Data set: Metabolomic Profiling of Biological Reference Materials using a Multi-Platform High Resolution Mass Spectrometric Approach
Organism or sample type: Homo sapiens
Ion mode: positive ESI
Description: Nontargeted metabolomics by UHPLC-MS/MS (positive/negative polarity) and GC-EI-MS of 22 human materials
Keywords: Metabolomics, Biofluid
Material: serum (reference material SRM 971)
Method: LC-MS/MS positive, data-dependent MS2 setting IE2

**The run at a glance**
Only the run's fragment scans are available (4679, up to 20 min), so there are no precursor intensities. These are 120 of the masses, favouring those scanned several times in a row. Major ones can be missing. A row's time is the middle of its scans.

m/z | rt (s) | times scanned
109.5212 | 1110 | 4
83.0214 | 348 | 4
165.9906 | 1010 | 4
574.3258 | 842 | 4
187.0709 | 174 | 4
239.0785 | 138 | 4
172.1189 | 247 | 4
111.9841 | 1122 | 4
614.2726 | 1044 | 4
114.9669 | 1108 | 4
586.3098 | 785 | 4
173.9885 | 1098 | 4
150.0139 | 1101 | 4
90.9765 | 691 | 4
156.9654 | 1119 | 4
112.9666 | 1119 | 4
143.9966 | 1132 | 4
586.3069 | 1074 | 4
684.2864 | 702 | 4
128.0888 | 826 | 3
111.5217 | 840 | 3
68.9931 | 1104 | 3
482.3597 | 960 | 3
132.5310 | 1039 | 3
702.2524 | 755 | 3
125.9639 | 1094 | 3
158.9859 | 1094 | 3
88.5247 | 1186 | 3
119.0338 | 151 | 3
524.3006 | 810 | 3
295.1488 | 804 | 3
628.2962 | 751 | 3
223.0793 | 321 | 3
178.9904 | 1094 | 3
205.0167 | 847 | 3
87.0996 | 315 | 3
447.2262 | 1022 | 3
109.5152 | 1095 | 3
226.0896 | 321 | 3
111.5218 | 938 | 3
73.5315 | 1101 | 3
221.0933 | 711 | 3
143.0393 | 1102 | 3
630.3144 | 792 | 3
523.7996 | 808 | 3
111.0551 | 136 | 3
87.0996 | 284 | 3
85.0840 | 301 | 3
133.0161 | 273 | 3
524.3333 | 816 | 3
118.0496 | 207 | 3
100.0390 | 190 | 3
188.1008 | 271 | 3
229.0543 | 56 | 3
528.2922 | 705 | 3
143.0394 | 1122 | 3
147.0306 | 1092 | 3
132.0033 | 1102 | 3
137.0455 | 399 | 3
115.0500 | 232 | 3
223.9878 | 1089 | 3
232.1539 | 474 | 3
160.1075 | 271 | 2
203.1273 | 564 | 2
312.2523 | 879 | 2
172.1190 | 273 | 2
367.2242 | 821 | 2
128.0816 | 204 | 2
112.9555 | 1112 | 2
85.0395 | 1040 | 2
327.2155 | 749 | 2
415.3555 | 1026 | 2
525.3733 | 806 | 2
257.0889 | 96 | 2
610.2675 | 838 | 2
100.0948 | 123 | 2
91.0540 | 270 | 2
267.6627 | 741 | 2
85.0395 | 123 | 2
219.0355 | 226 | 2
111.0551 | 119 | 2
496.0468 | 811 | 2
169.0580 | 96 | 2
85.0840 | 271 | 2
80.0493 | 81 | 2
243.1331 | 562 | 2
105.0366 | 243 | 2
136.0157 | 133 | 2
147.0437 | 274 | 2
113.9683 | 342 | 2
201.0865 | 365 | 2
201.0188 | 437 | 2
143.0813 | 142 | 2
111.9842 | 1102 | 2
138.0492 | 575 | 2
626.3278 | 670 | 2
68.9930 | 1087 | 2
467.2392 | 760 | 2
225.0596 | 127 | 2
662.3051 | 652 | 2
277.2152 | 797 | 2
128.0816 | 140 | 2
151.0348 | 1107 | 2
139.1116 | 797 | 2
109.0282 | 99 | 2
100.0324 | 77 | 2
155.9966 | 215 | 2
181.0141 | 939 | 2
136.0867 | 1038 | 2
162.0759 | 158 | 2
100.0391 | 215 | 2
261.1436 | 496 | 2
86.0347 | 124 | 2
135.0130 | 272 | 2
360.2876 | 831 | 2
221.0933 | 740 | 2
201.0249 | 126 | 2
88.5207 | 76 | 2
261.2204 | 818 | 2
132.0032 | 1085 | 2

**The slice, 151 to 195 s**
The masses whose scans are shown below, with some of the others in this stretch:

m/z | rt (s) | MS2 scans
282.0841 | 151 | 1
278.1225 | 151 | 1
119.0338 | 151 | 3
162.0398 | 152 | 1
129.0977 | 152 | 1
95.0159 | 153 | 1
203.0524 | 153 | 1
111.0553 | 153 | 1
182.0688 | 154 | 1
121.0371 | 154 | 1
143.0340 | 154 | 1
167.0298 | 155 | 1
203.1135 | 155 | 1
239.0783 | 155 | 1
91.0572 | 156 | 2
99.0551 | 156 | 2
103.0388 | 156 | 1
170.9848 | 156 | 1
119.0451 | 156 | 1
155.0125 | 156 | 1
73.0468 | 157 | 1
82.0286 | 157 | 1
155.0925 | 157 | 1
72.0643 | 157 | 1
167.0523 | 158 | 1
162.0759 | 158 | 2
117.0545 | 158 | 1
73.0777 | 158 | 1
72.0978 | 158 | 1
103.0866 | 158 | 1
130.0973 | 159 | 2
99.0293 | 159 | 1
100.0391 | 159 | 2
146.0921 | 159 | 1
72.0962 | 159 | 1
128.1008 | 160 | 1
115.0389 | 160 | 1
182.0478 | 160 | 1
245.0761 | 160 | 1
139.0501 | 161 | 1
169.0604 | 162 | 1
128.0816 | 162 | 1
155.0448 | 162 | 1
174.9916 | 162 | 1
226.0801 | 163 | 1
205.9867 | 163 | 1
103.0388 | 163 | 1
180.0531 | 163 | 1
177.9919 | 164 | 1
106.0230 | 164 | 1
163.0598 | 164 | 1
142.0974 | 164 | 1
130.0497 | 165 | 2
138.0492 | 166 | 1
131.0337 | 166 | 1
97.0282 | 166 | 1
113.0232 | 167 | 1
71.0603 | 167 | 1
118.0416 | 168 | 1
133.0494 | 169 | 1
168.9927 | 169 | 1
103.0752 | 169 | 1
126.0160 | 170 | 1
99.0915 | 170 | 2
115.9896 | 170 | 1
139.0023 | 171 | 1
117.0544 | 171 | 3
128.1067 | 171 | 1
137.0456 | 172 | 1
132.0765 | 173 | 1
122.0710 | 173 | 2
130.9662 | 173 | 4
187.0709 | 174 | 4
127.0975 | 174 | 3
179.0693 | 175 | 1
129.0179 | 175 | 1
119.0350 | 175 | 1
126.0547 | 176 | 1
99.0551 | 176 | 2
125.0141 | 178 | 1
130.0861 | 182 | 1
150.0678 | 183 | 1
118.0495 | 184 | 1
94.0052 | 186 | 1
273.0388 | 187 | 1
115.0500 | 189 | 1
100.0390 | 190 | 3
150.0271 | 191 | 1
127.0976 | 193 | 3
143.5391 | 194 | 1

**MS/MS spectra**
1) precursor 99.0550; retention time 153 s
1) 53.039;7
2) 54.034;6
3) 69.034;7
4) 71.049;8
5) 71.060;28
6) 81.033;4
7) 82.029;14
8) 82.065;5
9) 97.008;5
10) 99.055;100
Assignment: Composition C4H7N2O+; not identified further. Confidence 1.00.
Fragment ions: 54.034: C3H4N+ loss of CH3NO; 71.060: C3H7N2+ loss of CO; 82.029: C4H4NO+ loss of NH3; 99.055: C4H7N2O+ precursor

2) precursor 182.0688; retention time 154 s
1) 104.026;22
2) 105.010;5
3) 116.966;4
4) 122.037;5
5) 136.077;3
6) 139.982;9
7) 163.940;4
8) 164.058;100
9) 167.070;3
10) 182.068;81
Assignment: Formula candidates: C5H13ClN3O2+, score 0.16. Losses from the precursor: H2O to 164.058.

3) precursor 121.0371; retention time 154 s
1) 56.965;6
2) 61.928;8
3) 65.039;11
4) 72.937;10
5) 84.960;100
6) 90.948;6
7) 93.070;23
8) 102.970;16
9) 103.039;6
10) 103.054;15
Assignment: Unknown.

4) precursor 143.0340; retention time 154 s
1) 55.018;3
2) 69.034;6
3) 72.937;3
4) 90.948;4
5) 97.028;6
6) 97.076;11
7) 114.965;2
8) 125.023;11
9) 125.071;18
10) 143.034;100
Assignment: Ion C6H7O4+, likely [M+H]+ of C6H6O4; structure open.

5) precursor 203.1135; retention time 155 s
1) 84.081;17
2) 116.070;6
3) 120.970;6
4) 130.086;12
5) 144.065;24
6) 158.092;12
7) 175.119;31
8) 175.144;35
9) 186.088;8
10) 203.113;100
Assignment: Composition C7H15N4O3+; not identified further. Confidence 1.00.
Fragment ions: 84.081: C5H10N+ loss of C2H5N3O3; 116.070: C5H10NO2+ loss of C2H5N3O; 130.086: C6H12NO2+ loss of CH3N3O; 144.065: C6H10NO3+ loss of CH5N3; 158.092: C6H12N3O2+ loss of CH3NO; 175.119: C6H15N4O2+ loss of CO; 186.088: C7H12N3O3+ loss of NH3; 203.113: C7H15N4O3+ precursor

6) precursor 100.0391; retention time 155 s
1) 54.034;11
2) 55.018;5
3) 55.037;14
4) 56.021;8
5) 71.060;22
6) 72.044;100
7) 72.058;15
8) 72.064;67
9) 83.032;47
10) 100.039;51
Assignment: Ion C4H6NO2+, likely [M+H]+ of C4H5NO2; structure open.

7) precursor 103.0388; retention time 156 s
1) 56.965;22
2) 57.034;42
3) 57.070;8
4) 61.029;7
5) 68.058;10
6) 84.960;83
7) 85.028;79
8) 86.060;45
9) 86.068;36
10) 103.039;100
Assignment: Ion C4H7O3+, likely [M+H]+ of C4H6O3; structure open.

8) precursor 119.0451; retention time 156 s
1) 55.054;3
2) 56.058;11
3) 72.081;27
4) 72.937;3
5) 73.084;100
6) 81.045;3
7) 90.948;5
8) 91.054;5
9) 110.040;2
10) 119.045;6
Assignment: No annotation.

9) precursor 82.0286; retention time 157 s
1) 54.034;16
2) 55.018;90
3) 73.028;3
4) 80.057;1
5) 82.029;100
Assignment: Elutes with scan 6, and together they fit one molecule, C4H5NO2, as [M+H]+ there and [M+H-H2O]+ here. The ion is then C4H4NO+.
Fragment ions: 54.034: C3H4N+ loss of CO; 55.018: C3H3O+ loss of HCN; 82.029: C4H4NO+ precursor

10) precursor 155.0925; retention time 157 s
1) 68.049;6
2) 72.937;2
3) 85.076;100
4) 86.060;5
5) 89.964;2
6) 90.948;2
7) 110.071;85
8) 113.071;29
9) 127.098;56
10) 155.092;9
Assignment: Ion C6H11N4O+, likely [M+H]+ of C6H10N4O; structure open. Confidence 0.73.
Fragment ions: 68.049: C4H6N+ loss of C2H5N3O; 85.076: C4H9N2+ loss of C2H2N2O; 86.060: C4H8NO+ loss of C2H3N3; 110.071: C5H8N3+ loss of CH3NO; 113.071: C5H9N2O+ loss of CH2N2; 127.098: C5H11N4+ loss of CO; 155.092: C6H11N4O+ precursor

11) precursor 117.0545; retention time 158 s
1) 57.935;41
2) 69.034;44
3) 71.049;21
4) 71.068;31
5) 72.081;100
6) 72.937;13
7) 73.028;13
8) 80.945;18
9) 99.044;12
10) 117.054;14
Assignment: Tentative composition C5H9O3+.

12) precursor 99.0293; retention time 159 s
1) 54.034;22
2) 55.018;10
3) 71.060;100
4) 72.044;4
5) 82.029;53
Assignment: No confident match or formula.

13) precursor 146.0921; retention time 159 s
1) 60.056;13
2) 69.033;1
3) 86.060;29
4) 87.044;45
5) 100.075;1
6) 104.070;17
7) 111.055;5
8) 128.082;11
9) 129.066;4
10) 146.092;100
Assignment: Level 2: 4-guanidinobutanoic acid | C5H11N3O2 | [M+H]+ | NC(N)=NCCCC(=O)O.
Fragment ions: 69.033: C4H5O+ loss of CH7N3O; 86.060: C4H8NO+ loss of CH4N2O; 87.044: C4H7O2+ loss of CH5N3; 104.070: C4H10NO2+ loss of CH2N2; 111.055: C5H7N2O+ loss of H2O + NH3; 128.082: C5H10N3O+ loss of H2O; 129.066: C5H9N2O2+ loss of NH3; 146.092: C5H12N3O2+ precursor

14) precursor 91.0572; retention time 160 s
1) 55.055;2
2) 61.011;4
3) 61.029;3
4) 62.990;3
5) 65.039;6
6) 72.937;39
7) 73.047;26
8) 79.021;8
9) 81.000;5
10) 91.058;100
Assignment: Losses from the precursor: H2O to 73.047.

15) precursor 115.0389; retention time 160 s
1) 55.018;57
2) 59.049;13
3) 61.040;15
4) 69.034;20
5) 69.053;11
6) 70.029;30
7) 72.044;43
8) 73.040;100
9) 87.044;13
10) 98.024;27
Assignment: Ion C5H7O3+, likely [M+H]+ of C5H6O3; structure open.

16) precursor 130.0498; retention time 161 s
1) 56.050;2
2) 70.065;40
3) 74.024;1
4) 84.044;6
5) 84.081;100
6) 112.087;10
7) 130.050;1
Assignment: Tentative composition C5H8NO3+. Some main peaks are unassigned, so the spectrum may be mixed.

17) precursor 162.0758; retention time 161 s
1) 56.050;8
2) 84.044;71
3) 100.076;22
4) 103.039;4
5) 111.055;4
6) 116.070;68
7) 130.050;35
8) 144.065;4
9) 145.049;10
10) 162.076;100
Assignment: [M+H]+, C6H11NO4, C(CC(N)C(=O)O)C(=O)OC, Glutamic acid gamma methyl ester [level 2].
Fragment ions: 56.050: C3H6N+ loss of C3H6O4; 84.044: C4H6NO+ loss of C2H6O3; 103.039: C4H7O3+ loss of C2H5NO; 116.070: C5H10NO2+ loss of CH2O2; 130.050: C5H8NO3+ loss of CH4O; 144.065: C6H10NO3+ loss of H2O; 145.049: C6H9O4+ loss of NH3; 162.076: C6H12NO4+ precursor

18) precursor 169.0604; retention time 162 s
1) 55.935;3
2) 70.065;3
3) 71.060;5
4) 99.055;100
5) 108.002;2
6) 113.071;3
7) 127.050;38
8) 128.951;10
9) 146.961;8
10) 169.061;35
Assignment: Composition C7H9N2O3+; not identified further. Confidence 0.95.
Ranked candidates for C7H10N2O4 [M+H-H2O]+: aspartyl-alanyl-diketopiperazine, CC1NC(=O)C(CC(=O)O)NC1=O, p=0.49; 2-(1-formyl-3-oxopiperazin-2-yl)acetic acid, O=CN1CCNC(=O)C1CC(=O)O, p=0.04; something else, p=0.47
Fragment ions: 71.060: C3H7N2+ loss of C4H2O3; 99.055: C4H7N2O+ loss of C3H2O2; 127.050: C5H7N2O2+ loss of C2H2O; 169.061: C7H9N2O3+ precursor

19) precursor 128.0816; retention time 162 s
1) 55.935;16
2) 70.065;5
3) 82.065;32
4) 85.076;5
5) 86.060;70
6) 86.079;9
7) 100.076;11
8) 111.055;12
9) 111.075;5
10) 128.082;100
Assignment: Appears at about the same time as scan 13, and together they fit one molecule, C5H11N3O2, as [M+H]+ there and [M+H-H2O]+ here. That would make the ion C5H10N3O+.
Fragment ions: 70.065: C4H8N+ loss of CH2N2O; 85.076: C4H9N2+ loss of HNCO; 86.060: C4H8NO+ loss of CH2N2; 111.055: C5H7N2O+ loss of NH3; 128.082: C5H10N3O+ precursor

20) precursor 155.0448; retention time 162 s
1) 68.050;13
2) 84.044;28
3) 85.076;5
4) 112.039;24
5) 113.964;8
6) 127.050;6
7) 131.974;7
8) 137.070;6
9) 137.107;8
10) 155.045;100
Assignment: Composition C6H7N2O3+; not identified further. Confidence 1.00.
Ranked candidates for C6H6N2O3 [M+H]+: 2-(2,4-dioxo-1H-pyrimidin-5-yl)acetaldehyde, O=CCc1c[nH]c(=O)[nH]c1=O, p=0.11; something else, p=0.89
Fragment ions: 68.050: C4H6N+ loss of C2HNO3; 84.044: C4H6NO+ loss of C2HNO2; 112.039: C5H6NO2+ loss of HNCO; 127.050: C5H7N2O2+ loss of CO; 155.045: C6H7N2O3+ precursor

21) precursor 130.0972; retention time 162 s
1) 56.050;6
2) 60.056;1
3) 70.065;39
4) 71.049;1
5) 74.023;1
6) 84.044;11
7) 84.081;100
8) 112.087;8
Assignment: Composition C5H12N3O+; not identified further.

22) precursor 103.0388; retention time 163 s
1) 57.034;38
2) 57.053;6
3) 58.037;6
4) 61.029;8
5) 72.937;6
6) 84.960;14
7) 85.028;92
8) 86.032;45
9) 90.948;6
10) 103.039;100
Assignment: Tentative composition C4H7O3+. Confidence 0.58.
Fragment ions: 57.034: C3H5O+ loss of CH2O2; 61.029: C2H5O2+ loss of C2H2O; 85.028: C4H5O2+ loss of H2O; 103.039: C4H7O3+ precursor

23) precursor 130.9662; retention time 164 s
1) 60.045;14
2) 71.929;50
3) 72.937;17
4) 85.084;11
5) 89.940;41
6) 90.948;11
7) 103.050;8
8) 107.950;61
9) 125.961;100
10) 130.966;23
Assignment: Likely inorganic or metal-containing ion. Confidence 0.80.

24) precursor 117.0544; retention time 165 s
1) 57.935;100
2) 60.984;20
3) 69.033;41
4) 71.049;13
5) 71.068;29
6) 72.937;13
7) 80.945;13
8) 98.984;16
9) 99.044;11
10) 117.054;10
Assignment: Ion C5H9O3+, likely [M+H]+ of C5H8O3; structure open.

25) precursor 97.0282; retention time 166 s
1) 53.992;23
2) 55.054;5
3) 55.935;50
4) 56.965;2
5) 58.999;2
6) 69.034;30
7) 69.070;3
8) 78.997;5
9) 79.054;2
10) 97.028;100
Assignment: Tentative composition C5H5O2+.

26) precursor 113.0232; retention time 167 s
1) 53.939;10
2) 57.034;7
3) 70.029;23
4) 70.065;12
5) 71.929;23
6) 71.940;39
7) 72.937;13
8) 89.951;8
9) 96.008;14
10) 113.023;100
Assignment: Fragments with one fitting formula: 57.034 C3H5O+.

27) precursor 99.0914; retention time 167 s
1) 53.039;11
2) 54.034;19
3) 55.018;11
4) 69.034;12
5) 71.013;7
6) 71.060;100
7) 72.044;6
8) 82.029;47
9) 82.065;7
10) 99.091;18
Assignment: Ion C5H11N2+, likely [M+H]+ of C5H10N2; structure open. Confidence 0.71.
Fragment ions: 53.039: C4H5+ loss of CH6N2; 54.034: C3H4N+ loss of C2H7N; 71.060: C3H7N2+ loss of C2H4; 82.065: C5H8N+ loss of NH3; 99.091: C5H11N2+ precursor

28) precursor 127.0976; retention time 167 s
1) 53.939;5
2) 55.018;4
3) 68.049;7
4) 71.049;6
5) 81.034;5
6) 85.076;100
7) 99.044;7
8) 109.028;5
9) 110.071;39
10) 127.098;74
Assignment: Ion C5H11N4+, likely [M+H]+ of C5H10N4; structure open. This scan alone may not settle the call. Confidence 0.85.
Ranked candidates for C5H10N4 [M+H]+: 2-(3-cyanopropyl)guanidine, N#CCCCN=C(N)N, p=0.28; N=C(N)N1CCCC1=N (in silico), p=0.05; 5-methyl-4,5-dihydropyrimidine-2,6-diamine, CC1CN=C(N)N=C1N, p=0.03; something else, p=0.64
Fragment ions: 68.049: C4H6N+ loss of CH5N3; 85.076: C4H9N2+ loss of CH2N2; 110.071: C5H8N3+ loss of NH3; 127.098: C5H11N4+ precursor

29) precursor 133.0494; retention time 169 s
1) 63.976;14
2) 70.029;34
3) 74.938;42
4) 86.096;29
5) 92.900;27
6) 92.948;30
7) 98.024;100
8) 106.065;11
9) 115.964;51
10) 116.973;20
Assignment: Fragments with one fitting formula: 70.029 C3H4NO+.

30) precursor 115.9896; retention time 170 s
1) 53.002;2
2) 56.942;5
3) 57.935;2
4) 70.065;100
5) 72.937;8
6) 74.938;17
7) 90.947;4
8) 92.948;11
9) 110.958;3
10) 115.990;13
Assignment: Composition C4H3ClNO+; not identified further. Another ion of the same compound would help confirm this. Some main peaks are unassigned, so the spectrum may be mixed.

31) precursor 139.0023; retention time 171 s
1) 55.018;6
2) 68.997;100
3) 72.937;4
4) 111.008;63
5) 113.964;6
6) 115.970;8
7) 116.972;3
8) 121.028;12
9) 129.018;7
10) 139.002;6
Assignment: Composition C6H3O4+; not identified further. Another ion of the same compound would help confirm this. Confidence 0.98.
Fragment ions: 55.018: C3H3O+ loss of C3O3; 68.997: C3HO2+ loss of C3H2O2; 111.008: C5H3O3+ loss of CO; 139.002: C6H3O4+ precursor

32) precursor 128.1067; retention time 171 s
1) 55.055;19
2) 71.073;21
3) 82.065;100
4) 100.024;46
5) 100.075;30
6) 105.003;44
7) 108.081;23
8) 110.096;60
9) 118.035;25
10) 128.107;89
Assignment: Composition C7H14NO+; not identified further. Confidence 0.99.
Ranked candidates for C7H13NO [M+H]+: 3-imino-5-methylhexan-2-one, CC(=O)C(=N)CC(C)C, p=0.11; 1-(pyrrolidin-1-yl)propan-2-one, CC(=O)CN1CCCC1, p=0.03; something else, p=0.86
Fragment ions: 55.055: C4H7+ loss of C3H7NO; 82.065: C5H8N+ loss of C2H6O; 100.075: C5H10NO+ loss of C2H4; 110.096: C7H12N+ loss of H2O; 128.107: C7H14NO+ precursor

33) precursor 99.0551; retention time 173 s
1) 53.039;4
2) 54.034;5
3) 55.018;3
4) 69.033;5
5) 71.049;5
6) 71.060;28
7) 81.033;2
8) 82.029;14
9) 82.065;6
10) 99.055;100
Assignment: Composition C4H7N2O+; not identified further. Confidence 1.00.
Fragment ions: 54.034: C3H4N+ loss of CH3NO; 55.018: C3H3O+ loss of CH4N2; 71.060: C3H7N2+ loss of CO; 82.029: C4H4NO+ loss of NH3; 99.055: C4H7N2O+ precursor

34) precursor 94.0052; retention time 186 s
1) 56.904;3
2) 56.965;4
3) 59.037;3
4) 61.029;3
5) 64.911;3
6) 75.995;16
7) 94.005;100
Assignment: Ion C2H5ClNO+, likely [M+H]+ of C2H4ClNO; structure open. Confidence 0.93.
Ranked candidates for C2H4ClNO [M+H]+: Chloroacetamide, NC(=O)CCl, p=0.41; N-chloroacetamide, CC(=O)NCl, p=0.20; 2-amino-2-chloroacetaldehyde, NC(Cl)C=O, p=0.04; something else, p=0.35
Fragment ions: 75.995: C2H3ClN+ loss of H2O; 94.005: C2H5ClNO+ precursor

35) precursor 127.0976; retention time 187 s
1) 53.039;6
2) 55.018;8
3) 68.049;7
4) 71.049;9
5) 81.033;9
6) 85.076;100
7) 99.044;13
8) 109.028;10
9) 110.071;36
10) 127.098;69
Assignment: Ion C5H11N4+, likely [M+H]+ of C5H10N4; structure open. Confidence 0.91.
Ranked candidates for C5H10N4 [M+H]+: 2-(3-cyanopropyl)guanidine, N#CCCCN=C(N)N, p=0.32; N=C(N)N1CCCC1=N (in silico), p=0.06; 5-methyl-4,5-dihydropyrimidine-2,6-diamine, CC1CN=C(N)N=C1N, p=0.04; something else, p=0.58
Fragment ions: 68.049: C4H6N+ loss of CH5N3; 85.076: C4H9N2+ loss of CH2N2; 110.071: C5H8N3+ loss of NH3; 127.098: C5H11N4+ precursor

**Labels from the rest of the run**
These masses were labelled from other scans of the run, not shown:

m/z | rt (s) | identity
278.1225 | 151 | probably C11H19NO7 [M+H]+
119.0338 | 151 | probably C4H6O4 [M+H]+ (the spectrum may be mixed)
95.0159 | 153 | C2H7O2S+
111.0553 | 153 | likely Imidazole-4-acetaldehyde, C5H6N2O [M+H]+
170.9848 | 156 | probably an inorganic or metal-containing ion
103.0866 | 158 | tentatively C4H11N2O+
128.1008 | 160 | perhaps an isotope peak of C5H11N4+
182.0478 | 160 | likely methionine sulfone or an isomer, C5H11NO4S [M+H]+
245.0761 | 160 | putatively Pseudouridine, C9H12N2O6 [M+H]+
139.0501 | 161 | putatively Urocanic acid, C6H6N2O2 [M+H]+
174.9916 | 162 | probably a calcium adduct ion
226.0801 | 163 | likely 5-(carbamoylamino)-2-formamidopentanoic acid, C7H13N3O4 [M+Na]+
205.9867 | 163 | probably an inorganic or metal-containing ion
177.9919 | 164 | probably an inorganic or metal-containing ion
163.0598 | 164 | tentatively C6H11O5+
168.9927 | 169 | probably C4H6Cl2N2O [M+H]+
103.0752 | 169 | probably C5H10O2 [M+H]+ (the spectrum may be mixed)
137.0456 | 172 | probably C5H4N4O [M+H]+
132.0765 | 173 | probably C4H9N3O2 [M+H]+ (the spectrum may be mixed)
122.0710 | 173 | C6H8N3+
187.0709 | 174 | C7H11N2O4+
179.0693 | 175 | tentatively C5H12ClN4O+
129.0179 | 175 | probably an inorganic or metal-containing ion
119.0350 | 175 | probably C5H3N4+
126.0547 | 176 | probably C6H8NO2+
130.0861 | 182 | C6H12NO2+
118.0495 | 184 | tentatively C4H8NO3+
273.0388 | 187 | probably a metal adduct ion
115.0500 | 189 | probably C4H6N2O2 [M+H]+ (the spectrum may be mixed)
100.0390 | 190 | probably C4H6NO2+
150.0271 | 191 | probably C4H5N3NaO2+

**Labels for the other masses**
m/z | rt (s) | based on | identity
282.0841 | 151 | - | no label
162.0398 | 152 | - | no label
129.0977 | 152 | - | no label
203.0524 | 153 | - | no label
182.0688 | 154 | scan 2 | no label
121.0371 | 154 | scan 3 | no label
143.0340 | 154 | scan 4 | probably C6H6O4 [M+H]+
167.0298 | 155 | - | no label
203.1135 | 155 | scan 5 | C7H15N4O3+
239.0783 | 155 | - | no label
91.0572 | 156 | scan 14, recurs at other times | no label (perhaps background, or a peak's tail)
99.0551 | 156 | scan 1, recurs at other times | C4H7N2O+ (perhaps background, or a peak's tail)
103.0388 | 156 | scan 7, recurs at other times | probably C4H6O3 [M+H]+ (perhaps background, or a peak's tail)
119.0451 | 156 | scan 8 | no label
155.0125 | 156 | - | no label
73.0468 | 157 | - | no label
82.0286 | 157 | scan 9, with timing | probably [M+H-H2O]+ of the molecule that gives 100.0391 (C4H5NO2)
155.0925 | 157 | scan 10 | probably C6H10N4O [M+H]+
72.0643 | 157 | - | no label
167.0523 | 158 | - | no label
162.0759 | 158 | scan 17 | putatively Glutamic acid gamma methyl ester, C6H11NO4 [M+H]+
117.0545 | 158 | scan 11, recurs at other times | tentatively C5H9O3+ (perhaps background, or a peak's tail)
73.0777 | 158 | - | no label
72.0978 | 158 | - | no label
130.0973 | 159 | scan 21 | probably C5H12N3O+
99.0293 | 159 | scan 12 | no label
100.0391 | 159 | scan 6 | probably C4H5NO2 [M+H]+
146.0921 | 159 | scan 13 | putatively 4-guanidinobutanoic acid, C5H11N3O2 [M+H]+
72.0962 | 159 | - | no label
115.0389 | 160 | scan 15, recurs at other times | probably C5H6O3 [M+H]+ (perhaps background, or a peak's tail)
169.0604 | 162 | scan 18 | C7H9N2O3+
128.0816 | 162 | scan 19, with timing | probably [M+H-H2O]+ of the molecule that gives 146.0921 (putatively 4-guanidinobutanoic acid)
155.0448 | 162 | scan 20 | C6H7N2O3+
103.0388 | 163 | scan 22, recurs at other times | tentatively C4H7O3+ (perhaps background, or a peak's tail)
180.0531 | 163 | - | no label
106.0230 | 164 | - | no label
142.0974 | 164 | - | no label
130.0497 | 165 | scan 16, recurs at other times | tentatively C5H8NO3+ (the spectrum may be mixed) (perhaps background, or a peak's tail)
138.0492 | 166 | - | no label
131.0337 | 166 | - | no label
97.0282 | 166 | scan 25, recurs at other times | tentatively C5H5O2+ (perhaps background, or a peak's tail)
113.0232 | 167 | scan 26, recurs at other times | no label (perhaps background, or a peak's tail)
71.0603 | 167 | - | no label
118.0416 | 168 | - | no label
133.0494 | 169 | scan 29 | no label
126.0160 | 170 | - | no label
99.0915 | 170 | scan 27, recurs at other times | probably C5H10N2 [M+H]+ (perhaps background, or a peak's tail)
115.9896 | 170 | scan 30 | probably C4H3ClNO+ (the spectrum may be mixed)
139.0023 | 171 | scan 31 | probably C6H3O4+
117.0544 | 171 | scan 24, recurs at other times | probably C5H8O3 [M+H]+ (perhaps background, or a peak's tail)
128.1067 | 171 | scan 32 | C7H14NO+
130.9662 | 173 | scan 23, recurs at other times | probably an inorganic or metal-containing ion (perhaps background, or a peak's tail)
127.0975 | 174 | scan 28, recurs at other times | probably C5H10N4 [M+H]+ (perhaps background, or a peak's tail)
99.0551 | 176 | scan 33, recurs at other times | C4H7N2O+ (perhaps background, or a peak's tail)
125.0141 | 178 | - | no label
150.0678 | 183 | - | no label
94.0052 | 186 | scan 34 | probably C2H4ClNO [M+H]+
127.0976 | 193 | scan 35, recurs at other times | probably C5H10N4 [M+H]+ (perhaps background, or a peak's tail)
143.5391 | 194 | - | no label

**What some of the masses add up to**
- At 159 s, 2 masses probably come from one molecule, C4H5NO2: 100.0391 [M+H]+ and 82.0286 [M+H-H2O]+.
- At 159 s, 2 masses probably come from one molecule, putatively 4-guanidinobutanoic acid (C5H11N3O2): 146.0921 [M+H]+ and 128.0816 [M+H-H2O]+.